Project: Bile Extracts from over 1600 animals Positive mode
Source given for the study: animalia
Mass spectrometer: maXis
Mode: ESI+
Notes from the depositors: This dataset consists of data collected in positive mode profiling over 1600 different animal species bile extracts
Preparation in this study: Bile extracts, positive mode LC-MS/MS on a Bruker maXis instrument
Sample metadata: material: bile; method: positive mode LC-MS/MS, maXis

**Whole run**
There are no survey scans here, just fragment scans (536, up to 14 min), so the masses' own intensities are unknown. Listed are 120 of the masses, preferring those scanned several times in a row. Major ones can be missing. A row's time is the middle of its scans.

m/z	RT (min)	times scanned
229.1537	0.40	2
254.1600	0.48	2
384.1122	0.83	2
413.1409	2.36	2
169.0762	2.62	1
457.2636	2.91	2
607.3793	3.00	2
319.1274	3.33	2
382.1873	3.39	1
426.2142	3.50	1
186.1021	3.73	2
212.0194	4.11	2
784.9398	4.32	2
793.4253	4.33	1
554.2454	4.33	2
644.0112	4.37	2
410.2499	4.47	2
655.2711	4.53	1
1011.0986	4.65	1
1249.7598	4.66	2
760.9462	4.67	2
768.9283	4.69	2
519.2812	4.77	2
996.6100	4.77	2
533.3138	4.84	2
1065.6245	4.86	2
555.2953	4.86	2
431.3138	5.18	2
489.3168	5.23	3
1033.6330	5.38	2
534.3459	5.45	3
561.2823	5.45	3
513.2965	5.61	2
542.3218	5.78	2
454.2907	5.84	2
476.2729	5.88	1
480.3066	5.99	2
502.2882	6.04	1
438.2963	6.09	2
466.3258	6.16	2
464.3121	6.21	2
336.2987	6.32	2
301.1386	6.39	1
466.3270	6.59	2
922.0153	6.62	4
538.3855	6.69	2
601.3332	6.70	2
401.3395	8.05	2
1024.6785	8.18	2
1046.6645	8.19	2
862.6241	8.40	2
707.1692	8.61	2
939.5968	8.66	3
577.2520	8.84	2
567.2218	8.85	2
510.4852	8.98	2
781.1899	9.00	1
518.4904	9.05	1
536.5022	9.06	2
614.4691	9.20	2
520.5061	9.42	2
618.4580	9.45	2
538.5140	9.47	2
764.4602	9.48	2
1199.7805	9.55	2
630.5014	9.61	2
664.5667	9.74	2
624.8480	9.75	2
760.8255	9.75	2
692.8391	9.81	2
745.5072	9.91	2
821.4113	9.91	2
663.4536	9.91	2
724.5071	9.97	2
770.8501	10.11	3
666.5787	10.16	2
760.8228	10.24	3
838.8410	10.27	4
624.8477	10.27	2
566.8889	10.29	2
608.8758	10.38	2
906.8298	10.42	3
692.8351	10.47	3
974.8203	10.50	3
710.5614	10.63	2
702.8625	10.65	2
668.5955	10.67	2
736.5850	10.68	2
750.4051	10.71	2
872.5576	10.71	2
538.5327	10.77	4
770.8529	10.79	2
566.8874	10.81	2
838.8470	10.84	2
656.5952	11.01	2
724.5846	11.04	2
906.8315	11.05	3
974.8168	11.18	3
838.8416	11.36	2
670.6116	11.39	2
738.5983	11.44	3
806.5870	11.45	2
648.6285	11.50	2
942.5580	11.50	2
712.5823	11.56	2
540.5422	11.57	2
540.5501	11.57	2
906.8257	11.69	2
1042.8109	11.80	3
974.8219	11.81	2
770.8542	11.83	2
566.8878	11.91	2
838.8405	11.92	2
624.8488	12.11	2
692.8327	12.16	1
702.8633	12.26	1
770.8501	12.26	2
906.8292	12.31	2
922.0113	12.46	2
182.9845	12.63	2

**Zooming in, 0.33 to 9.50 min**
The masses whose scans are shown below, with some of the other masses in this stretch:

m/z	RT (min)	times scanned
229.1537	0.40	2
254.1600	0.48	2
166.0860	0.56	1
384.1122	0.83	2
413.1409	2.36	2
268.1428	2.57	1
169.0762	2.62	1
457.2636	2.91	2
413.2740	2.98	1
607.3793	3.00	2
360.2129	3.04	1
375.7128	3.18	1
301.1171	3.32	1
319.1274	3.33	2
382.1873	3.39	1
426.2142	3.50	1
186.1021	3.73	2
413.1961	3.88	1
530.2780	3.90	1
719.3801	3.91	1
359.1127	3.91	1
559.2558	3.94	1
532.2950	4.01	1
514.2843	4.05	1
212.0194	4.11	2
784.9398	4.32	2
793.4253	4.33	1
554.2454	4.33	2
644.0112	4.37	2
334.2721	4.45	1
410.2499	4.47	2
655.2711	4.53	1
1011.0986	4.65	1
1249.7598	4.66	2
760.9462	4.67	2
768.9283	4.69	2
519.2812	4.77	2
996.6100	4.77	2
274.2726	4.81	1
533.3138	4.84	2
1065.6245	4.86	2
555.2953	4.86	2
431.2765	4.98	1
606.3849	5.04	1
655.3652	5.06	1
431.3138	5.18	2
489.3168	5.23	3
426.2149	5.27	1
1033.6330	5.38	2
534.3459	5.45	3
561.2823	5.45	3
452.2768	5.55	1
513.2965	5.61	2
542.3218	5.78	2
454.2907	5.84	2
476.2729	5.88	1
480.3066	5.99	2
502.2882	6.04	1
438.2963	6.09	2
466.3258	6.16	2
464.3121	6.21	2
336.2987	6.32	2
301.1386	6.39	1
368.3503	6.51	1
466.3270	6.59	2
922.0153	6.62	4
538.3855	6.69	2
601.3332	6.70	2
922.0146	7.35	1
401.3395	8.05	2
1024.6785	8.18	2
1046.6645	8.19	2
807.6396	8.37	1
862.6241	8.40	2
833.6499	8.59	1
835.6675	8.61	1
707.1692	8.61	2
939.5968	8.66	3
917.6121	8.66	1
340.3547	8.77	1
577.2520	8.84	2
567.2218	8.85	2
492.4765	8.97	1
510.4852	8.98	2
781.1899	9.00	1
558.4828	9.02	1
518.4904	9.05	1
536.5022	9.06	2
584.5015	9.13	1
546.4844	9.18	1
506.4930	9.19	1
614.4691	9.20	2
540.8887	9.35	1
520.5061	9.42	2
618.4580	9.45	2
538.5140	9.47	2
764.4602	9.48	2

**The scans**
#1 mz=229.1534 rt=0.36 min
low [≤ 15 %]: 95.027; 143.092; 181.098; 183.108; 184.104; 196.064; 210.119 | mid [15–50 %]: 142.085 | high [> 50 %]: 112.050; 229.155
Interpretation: Best ion formula, uncertain: C11H21N2O3+. A better scan would help confirm this.

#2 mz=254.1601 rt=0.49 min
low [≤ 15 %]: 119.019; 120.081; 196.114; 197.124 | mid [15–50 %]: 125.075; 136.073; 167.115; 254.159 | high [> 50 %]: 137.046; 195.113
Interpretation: C11H20N5O2+; most likely C11H19N5O2 as [M+H]+. No structure assigned. A better scan would help confirm this. Estimated probability 0.92.
Possible structures for C11H19N5O2 [M+H]+ (probability):
- Verpacamide A, NC(N)=NCCCC1NC(=O)C2CCCN2C1=O, p=0.46
- not listed, p=0.54
Fragment ions:
- 254.159 = C11H20N5O2+ (precursor)
- 195.113 = C10H15N2O2+ (CH5N3 lost)
- 167.115 = C7H13N5+•
- 120.081 = C8H10N+

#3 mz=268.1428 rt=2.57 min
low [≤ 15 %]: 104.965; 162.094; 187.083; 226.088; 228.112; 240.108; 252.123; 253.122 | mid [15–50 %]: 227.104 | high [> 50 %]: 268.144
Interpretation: The ion is C16H18N3O+. A better scan would help confirm this.

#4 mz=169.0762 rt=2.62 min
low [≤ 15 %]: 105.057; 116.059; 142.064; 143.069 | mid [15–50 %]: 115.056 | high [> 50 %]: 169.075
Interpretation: The ion is C11H9N2+. A better scan would help confirm this.

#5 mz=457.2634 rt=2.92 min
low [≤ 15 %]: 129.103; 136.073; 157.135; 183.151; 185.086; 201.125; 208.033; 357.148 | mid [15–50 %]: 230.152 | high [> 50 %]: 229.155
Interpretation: Best ion formula, uncertain: C21H37N4O7+. Estimated probability 0.59.
Possible structures for C21H36N4O7 [M+H]+ (probability):
- CCC(C)C(NC(=O)C1CCCN1C(=O)C(CCC(=O)O)NC(=O)C(N)C(C)C)C(=O)O, p=0.16
- CCC(C)C(NC(=O)C1CCCN1C(=O)C(NC(=O)C(N)CC(=O)O)C(C)CC)C(=O)O (in silico), p=0.06
- not listed, p=0.78
Fragment ions:
- 230.152 = C15H20NO+
- 229.155 = C14H19N3+•
- 208.033 = C8H6N3O4+

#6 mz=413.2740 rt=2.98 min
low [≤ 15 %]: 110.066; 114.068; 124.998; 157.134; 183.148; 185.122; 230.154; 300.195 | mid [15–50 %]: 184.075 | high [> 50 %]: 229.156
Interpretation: Best ion formula, uncertain: C20H37N4O5+. A better scan would help confirm this.

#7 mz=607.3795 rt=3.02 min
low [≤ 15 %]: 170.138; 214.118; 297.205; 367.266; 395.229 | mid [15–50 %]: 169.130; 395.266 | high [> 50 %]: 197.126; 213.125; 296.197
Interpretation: [M+H]+ of C30H50N6O7; a weak lead is CC(C)C(NC(=O)C1CCCN1)C(=O)NC(C(=O)NC(C(=O)N1CCCC1C(=O)N1CCCC1C(=O)O)C(C)C)C(C)C or something close to it. Estimated probability 0.61.
Fragment ions:
- 395.229 = C19H31N4O5+
- 214.118 = C9H16N3O3+
- 197.126 = C8H15N5O+•
- 170.138 = C7H16N5+

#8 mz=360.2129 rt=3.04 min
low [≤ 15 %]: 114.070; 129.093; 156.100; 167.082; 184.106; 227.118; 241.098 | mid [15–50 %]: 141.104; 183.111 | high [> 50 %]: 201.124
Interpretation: C16H30N3O6+; most likely C16H29N3O6 as [M+H]+. No structure assigned. A better scan would help confirm this. Estimated probability 0.88.
Possible structures for C16H29N3O6 [M+H]+ (probability):
- Asp-Ile-Ile, CCC(C)C(NC(=O)C(NC(=O)C(N)CC(=O)O)C(C)CC)C(=O)O, p=0.09
- Asp-Leu-Ile, CCC(C)C(NC(=O)C(CC(C)C)NC(=O)C(N)CC(=O)O)C(=O)O, p=0.06
- Asp-Leu-Leu, CC(C)CC(NC(=O)C(CC(C)C)NC(=O)C(N)CC(=O)O)C(=O)O, p=0.06
- Asp-Ile-Leu, CCC(C)C(NC(=O)C(N)CC(=O)O)C(=O)NC(CC(C)C)C(=O)O, p=0.06
- not listed, p=0.73
Fragment ions:
- 227.118 = C14H15N2O+
- 201.124 = C9H17N2O3+
- 184.106 = C8H14N3O2+
- 183.111 = C9H15N2O2+
- 156.100 = C8H14NO2+

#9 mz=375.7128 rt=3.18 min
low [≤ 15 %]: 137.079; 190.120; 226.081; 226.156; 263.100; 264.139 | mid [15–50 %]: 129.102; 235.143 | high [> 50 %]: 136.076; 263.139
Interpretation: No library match. No formula scored well. Fragments with one fitting formula: 136.076 C8H10NO+. Possible markers: 136.076 (tyrosine immonium).

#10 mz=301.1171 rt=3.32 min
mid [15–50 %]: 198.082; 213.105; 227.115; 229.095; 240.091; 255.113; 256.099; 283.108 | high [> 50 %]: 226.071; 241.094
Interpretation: The ion is C16H17N2O4+. A better scan would help confirm this.

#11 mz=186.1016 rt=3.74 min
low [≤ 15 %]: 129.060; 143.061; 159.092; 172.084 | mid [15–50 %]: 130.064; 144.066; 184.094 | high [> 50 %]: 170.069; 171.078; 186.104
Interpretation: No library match. Ranked ion formulas (unconfirmed): C11H12N3+, score 0.70. Top candidate: [M+H]+ of C11H11N3. If C11H12N3+: assigned ions: 170.069 C10H8N3+, 130.064 C9H8N+.

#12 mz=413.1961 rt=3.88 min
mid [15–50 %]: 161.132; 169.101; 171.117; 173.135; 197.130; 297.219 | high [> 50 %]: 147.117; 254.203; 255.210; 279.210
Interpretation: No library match. No formula scored well. Fragments with one fitting formula: 171.117 C13H15+, 169.101 C13H13+, 161.132 C12H17+, 147.117 C11H15+.

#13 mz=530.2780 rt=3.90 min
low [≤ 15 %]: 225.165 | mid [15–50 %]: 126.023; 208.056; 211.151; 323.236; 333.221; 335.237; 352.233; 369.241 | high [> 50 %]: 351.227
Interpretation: C26H44NO8S+; most likely C26H43NO8S as [M+H]+. No structure assigned. Estimated probability 0.94. Class: Steroids and steroid derivatives.
Possible structures for C26H43NO8S [M+H]+ (probability):
- CC(C=CC(=O)NCCS(=O)(=O)O)C1CCC2C3C(O)C(O)C4CC(O)CCC4(C)C3CC(O)C12C, p=0.16
- not listed, p=0.84
Fragment ions:
- 369.241 = C24H33O3+
- 323.236 = C23H31O+
- 225.165 = C14H25S+
- 211.151 = C13H23S+

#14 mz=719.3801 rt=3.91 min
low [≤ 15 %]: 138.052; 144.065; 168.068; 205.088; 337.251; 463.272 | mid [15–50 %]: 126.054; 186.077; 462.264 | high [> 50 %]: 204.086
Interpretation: Best ion formula, uncertain: C34H59N2O12S+. Estimated probability 0.50.
Fragment ions:
- 463.272 = C23H43O7S+
- 462.264 = C26H40NO4S+
- 204.086 = C8H14NO5+
- 186.077 = C11H10N2O+•
- 168.068 = C5H14NO3S+
- 144.065 = C6H10NO3+
- 126.054 = C6H8NO2+

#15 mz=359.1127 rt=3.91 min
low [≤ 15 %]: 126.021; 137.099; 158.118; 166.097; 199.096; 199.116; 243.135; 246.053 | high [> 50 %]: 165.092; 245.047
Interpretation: Best ion formula, uncertain: C16H23O7S+. A better scan would help confirm this.

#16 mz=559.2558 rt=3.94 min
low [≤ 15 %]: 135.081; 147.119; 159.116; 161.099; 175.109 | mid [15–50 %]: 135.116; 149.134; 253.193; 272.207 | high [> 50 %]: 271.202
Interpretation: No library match. No formula scored well. Fragments with one fitting formula: 159.116 C12H15+, 135.116 C10H15+.

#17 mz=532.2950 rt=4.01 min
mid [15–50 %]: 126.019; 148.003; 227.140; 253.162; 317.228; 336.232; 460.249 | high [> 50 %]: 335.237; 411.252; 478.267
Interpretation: C26H46NO8S+; most likely C26H45NO8S as [M+H]+. No structure assigned. A better scan would help confirm this. Estimated probability 0.78.
Fragment ions:
- 460.249 = C26H38NO4S+
- 411.252 = C23H39O4S+
- 317.228 = C21H33S+

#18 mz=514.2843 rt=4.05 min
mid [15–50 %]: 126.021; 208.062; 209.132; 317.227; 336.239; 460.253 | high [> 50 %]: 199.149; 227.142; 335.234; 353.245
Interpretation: [M+H]+ of C26H43NO7S; best candidate, uncertain: 7-oxo-taurodeoxycholate, CC(CCC(=O)NCCS(=O)(=O)O)C1CCC2C3C(=O)CC4CC(O)CCC4(C)C3CC(O)C12C. Estimated probability 0.66.
Possible structures for C26H43NO7S [M+H]+ (probability):
- 7-oxo-taurodeoxycholate, CC(CCC(=O)NCCS(=O)(=O)O)C1CCC2C3C(=O)CC4CC(O)CCC4(C)C3CC(O)C12C, p=0.66
- not listed, p=0.34
Fragment ions:
- 353.245 = C24H33O2+
- 335.234 = C24H31O+
- 227.142 = C16H19O+
- 209.132 = C16H17+
- 208.062 = C7H14NO4S+
- 199.149 = C12H23S+
- 126.021 = C2H8NO3S+

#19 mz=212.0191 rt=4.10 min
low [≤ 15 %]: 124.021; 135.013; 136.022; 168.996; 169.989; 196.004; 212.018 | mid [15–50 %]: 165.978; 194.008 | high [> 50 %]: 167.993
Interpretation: Likely 2-(1,3-benzothiazol-2-ylsulfanyl)ethanol, OCCSc1nc2ccccc2s1 (C9H9NOS2, [M+H]+). Estimated probability 0.73.
Possible structures for C9H9NOS2 [M+H]+ (probability):
- 2-(1,3-benzothiazol-2-ylsulfanyl)ethanol, OCCSc1nc2ccccc2s1, p=0.73
- 1-(1,3-benzothiazol-2-ylsulfanyl)ethanol, CC(O)Sc1nc2ccccc2s1, p=0.03
- 2-(2,1-benzothiazol-3-ylsulfanyl)ethanol, OCCSc1snc2ccccc12, p=0.03
- not listed, p=0.21
Fragment ions:
- 212.018 = C9H10NOS2+ (precursor)
- 194.008 = C9H8NS2+ (H2O lost)
- 167.993 = C7H6NS2+ (C2H4O lost)
- 165.978 = C7H4NS2+ (C2H6O lost)

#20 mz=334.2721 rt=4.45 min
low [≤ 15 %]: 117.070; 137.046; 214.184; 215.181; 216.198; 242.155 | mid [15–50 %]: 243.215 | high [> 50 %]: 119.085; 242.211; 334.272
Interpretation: Best ion formula, uncertain: C21H36NO2+. Estimated probability 0.56.
Fragment ions:
- 334.272 = C21H36NO2+ (precursor)
- 242.211 = C14H28NO2+ (C7H8 lost)
- 119.085 = C9H11+
- 117.070 = C9H9+

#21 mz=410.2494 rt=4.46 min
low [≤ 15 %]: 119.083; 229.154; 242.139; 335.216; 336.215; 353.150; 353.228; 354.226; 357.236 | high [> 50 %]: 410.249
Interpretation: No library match. No formula scored well. Neutral losses: C2H5NO2 to 335.216.

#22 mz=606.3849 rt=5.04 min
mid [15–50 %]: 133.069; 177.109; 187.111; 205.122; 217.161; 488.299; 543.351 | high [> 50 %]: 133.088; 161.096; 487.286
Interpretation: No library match. No formula scored well.

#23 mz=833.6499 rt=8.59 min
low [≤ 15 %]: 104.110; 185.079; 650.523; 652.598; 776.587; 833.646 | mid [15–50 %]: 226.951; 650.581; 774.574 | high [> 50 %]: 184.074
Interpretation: C49H90N2O6P+; most likely C49H89N2O6P as [M+H]+. No structure assigned. Estimated probability 0.76. Class: Sphingolipids.
Fragment ions:
- 833.646 = C49H90N2O6P+ (precursor)
- 776.587 = C46H83NO6P+ (C3H7N lost)
- 774.574 = C46H81NO6P+ (C3H9N lost)
- 652.598 = C44H78NO2+
- 650.523 = C39H73NO4P+

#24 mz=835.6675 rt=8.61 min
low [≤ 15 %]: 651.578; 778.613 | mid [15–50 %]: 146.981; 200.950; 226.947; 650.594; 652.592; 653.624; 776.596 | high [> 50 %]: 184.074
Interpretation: Best ion formula, uncertain: C49H92N2O6P+. Estimated probability 0.76. Class: Sphingolipids.
Fragment ions:
- 776.596 = C46H83NO6P+ (C3H9N lost)
- 653.624 = C45H81O2+

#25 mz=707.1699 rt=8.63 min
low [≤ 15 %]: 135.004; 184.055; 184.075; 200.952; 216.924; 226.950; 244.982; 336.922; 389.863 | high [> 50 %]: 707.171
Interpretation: Likely siloxane background ion. A better scan would help confirm this. Estimated probability 0.93.

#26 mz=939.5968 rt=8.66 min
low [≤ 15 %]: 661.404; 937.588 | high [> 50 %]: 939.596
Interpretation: Best ion formula, uncertain: C51H88O13P+. A better scan would help confirm this.

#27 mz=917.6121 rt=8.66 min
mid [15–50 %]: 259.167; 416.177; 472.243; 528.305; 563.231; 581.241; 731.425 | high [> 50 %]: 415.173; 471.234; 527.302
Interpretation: [M+H]+ of C56H84O10; best candidate, uncertain: CC(C)(C)c1cc(CCC(=O)OCC(CO)(COC(=O)CCc2cc(C(C)(C)C)c(O)c(C(C)(C)C)c2)COC(=O)CCc2cc(C(C)(C)C)c(O)c(C(C)(C)C)c2)cc(C(C)(C)C)c1O. A better scan would help confirm this. Estimated probability 0.68.
Possible structures for C56H84O10 [M+H]+ (probability):
- CC(C)(C)c1cc(CCC(=O)OCC(CO)(COC(=O)CCc2cc(C(C)(C)C)c(O)c(C(C)(C)C)c2)COC(=O)CCc2cc(C(C)(C)C)c(O)c(C(C)(C)C)c2)cc(C(C)(C)C)c1O, p=0.68
- not listed, p=0.32
Fragment ions:
- 527.302 = C31H43O7+
- 472.243 = C27H36O7+•
- 471.234 = C27H35O7+
- 415.173 = C23H27O7+
- 259.167 = C17H23O2+

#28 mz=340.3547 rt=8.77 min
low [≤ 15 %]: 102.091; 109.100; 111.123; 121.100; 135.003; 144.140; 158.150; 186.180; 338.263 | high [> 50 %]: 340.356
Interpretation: Best ion formula, uncertain: C22H46NO+. A better scan would help confirm this.

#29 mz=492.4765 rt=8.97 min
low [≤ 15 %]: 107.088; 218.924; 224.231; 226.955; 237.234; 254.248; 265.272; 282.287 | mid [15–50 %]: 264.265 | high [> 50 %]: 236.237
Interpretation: A weak lead: Cer 32:1;O2, C32H63NO3, [M+H-H2O]+. Another ion of the same compound would help confirm this. Estimated probability 0.56.
Fragment ions:
- 254.248 = C16H32NO+
- 236.237 = C16H30N+

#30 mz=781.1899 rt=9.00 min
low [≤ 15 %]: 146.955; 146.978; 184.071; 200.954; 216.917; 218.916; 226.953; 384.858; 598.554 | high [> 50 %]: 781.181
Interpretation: Likely siloxane background ion. A better scan would help confirm this. Estimated probability 0.93.

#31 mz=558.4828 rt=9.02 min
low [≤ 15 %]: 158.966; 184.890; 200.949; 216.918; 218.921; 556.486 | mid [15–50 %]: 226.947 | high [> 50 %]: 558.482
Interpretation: Best ion formula, uncertain: C36H64NO3+. A better scan would help confirm this.

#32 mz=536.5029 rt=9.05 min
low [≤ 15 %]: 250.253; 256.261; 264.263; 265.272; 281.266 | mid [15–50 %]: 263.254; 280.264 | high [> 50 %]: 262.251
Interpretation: A weak lead: Cer 34:2;O2, C34H65NO3, [M+H]+. Estimated probability 0.54.
Fragment ions:
- 280.264 = C18H34NO+
- 262.251 = C18H32N+
- 250.253 = C17H32N+

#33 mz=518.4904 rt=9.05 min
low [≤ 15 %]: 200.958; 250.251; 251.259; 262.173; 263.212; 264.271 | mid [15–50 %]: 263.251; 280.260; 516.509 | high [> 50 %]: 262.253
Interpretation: A weak lead: Cer 34:2;O2, C34H65NO3, [M+H-H2O]+. A better scan would help confirm this. Estimated probability 0.57.
Fragment ions:
- 262.253 = C18H32N+
- 250.251 = C17H32N+

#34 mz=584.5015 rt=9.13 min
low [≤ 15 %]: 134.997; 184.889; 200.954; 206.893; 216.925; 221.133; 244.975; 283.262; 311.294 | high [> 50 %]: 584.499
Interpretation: Best ion formula, uncertain: C38H66NO3+. A better scan would help confirm this.

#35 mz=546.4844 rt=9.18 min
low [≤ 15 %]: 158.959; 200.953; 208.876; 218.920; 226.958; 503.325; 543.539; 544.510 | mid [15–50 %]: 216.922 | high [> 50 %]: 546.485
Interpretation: Best ion formula, uncertain: C35H64NO3+. A better scan would help confirm this.

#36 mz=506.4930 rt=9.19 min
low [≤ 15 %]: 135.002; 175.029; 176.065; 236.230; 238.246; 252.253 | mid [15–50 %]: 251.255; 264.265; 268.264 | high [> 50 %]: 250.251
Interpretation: A weak lead: Cer 33:1;O2, C33H65NO3, [M+H-H2O]+. A better scan would help confirm this. Estimated probability 0.52.
Fragment ions:
- 268.264 = C17H34NO+
- 250.251 = C17H32N+

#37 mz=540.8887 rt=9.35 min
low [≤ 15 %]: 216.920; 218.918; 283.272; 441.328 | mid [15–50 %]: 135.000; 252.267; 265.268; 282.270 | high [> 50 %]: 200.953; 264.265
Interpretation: Likely inorganic or metal-containing ion. A better scan would help confirm this. Estimated probability 0.75.

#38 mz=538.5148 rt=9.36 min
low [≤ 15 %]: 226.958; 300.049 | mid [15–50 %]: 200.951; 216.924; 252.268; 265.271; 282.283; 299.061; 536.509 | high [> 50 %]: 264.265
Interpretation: Best ion formula, uncertain: C34H68NO3+. Much of the strong signal is not assigned to this ion.

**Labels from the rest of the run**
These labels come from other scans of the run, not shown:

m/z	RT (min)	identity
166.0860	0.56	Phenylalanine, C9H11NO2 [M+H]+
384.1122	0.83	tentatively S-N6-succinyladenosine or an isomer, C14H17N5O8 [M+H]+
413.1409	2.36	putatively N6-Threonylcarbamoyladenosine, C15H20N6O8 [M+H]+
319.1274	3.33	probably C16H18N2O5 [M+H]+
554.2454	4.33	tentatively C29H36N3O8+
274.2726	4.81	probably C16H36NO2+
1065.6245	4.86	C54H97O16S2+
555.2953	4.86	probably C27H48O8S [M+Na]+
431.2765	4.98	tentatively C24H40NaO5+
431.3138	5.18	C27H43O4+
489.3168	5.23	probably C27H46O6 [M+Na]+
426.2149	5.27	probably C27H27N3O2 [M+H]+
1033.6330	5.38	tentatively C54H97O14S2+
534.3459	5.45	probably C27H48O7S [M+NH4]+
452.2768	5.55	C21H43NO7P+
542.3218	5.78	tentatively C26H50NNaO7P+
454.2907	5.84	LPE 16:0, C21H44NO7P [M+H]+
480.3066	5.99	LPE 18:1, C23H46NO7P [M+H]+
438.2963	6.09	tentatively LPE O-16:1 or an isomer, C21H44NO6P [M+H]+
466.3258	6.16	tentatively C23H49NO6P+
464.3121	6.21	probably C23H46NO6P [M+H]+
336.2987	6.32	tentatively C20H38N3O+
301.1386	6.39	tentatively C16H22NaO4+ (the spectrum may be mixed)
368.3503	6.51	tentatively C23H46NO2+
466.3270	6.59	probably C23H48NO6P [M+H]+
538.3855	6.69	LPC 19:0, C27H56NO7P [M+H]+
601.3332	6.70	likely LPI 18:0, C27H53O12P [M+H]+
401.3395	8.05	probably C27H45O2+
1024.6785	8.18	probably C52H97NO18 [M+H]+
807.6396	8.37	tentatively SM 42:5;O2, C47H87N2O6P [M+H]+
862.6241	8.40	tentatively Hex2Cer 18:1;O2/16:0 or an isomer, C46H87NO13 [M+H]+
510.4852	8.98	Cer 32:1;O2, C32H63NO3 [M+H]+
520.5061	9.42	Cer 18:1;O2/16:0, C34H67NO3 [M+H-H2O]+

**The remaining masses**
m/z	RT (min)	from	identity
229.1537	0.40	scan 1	tentatively C11H21N2O3+
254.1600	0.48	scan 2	probably C11H19N5O2 [M+H]+
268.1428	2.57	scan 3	probably C16H18N3O+
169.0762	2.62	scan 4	probably C11H9N2+
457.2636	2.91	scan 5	tentatively C21H37N4O7+
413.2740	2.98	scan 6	tentatively C20H37N4O5+
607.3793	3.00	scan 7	tentatively CC(C)C(NC(=O)C1CCCN1)C(=O)NC(C(=O)NC(C(=O)N1CCCC1C(=O)N1CCCC1C(=O)O)C(C)C)C(C)C or an isomer, C30H50N6O7 [M+H]+
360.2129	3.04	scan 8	probably C16H29N3O6 [M+H]+
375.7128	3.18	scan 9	unknown
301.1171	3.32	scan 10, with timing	probably [M+H-H2O]+ of the molecule that gives 319.1274 (C16H18N2O5)
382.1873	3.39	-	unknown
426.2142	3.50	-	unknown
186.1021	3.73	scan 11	unknown
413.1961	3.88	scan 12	unknown
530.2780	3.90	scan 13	probably C26H43NO8S [M+H]+
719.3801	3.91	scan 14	tentatively C34H59N2O12S+
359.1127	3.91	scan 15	tentatively C16H23O7S+
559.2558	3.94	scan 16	unknown
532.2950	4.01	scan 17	probably C26H45NO8S [M+H]+
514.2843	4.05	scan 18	tentatively 7-oxo-taurodeoxycholate, C26H43NO7S [M+H]+
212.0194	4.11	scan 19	likely 2-(1,3-benzothiazol-2-ylsulfanyl)ethanol, C9H9NOS2 [M+H]+, usually a lab contaminant
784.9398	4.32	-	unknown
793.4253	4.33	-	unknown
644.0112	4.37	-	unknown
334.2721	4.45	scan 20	tentatively C21H36NO2+
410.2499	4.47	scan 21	unknown
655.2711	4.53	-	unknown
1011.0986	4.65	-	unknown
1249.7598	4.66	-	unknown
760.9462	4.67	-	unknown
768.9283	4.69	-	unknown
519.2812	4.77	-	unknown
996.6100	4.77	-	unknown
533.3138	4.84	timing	probably [M+H]+ of the molecule that gives 555.2953 (C27H48O8S)
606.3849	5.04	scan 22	unknown
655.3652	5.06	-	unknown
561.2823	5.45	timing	probably [M+2Na-H]+ of the molecule that gives 534.3459 (C27H48O7S)
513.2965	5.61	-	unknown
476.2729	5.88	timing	probably [M+Na]+ of the molecule that gives 454.2907 (LPE 16:0)
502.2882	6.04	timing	probably [M+Na]+ of the molecule that gives 480.3066 (LPE 18:1)
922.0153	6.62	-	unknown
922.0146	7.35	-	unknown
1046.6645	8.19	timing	probably [M+Na]+ of the molecule that gives 1024.6785 (C52H97NO18)
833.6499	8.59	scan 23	probably C49H89N2O6P [M+H]+
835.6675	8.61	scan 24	tentatively C49H92N2O6P+
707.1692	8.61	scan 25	probably a siloxane background ion
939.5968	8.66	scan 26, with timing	tentatively C51H88O13P+, though it may just be [M+Na]+ of the molecule that gives 917.6121 (C56H84O10), usually a lab contaminant
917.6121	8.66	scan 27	tentatively CC(C)(C)c1cc(CCC(=O)OCC(CO)(COC(=O)CCc2cc(C(C)(C)C)c(O)c(C(C)(C)C)c2)COC(=O)CCc2cc(C(C)(C)C)c(O)c(C(C)(C)C)c2)cc(C(C)(C)C)c1O, C56H84O10 [M+H]+, usually a lab contaminant
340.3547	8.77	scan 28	tentatively C22H46NO+
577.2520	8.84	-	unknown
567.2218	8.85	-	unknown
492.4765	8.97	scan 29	tentatively Cer 32:1;O2, C32H63NO3 [M+H-H2O]+
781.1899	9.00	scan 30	probably a siloxane background ion
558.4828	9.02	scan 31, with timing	tentatively C36H64NO3+, though it may just be [M+Na]+ of the molecule that gives 536.5022 (tentatively Cer 34:2;O2)
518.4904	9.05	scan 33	tentatively Cer 34:2;O2, C34H65NO3 [M+H-H2O]+
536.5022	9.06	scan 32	tentatively Cer 34:2;O2, C34H65NO3 [M+H]+
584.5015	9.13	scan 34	tentatively C38H66NO3+
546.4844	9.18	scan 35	tentatively C35H64NO3+
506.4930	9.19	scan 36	tentatively Cer 33:1;O2, C33H65NO3 [M+H-H2O]+
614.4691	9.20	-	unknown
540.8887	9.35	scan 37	probably an inorganic or metal-containing ion
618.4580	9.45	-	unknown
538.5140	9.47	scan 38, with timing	probably [M+H]+ of the molecule that gives 520.5061 (Cer 18:1;O2/16:0)
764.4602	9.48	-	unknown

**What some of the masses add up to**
- At 3.33 min, 2 masses probably come from one molecule, C16H18N2O5: 319.1274 [M+H]+ and 301.1171 [M+H-H2O]+.
- At 4.86 min, 2 masses probably come from one molecule, C27H48O8S: 555.2953 [M+Na]+ and 533.3138 [M+H]+.
- At 5.45 min, 2 masses probably come from one molecule, C27H48O7S: 534.3459 [M+NH4]+ and 561.2823 [M+2Na-H]+.
- At 5.84 min, 2 masses probably come from one molecule, LPE 16:0 (C21H44NO7P): 454.2907 [M+H]+ and 476.2729 [M+Na]+.
- At 5.99 min, 2 masses probably come from one molecule, LPE 18:1 (C23H46NO7P): 480.3066 [M+H]+ and 502.2882 [M+Na]+.
- At 8.18 min, 2 masses probably come from one molecule, C52H97NO18: 1024.6785 [M+H]+ and 1046.6645 [M+Na]+.
- At 9.42 min, 2 masses probably come from one molecule, Cer 18:1;O2/16:0 (C34H67NO3): 520.5061 [M+H-H2O]+ and 538.5140 [M+H]+.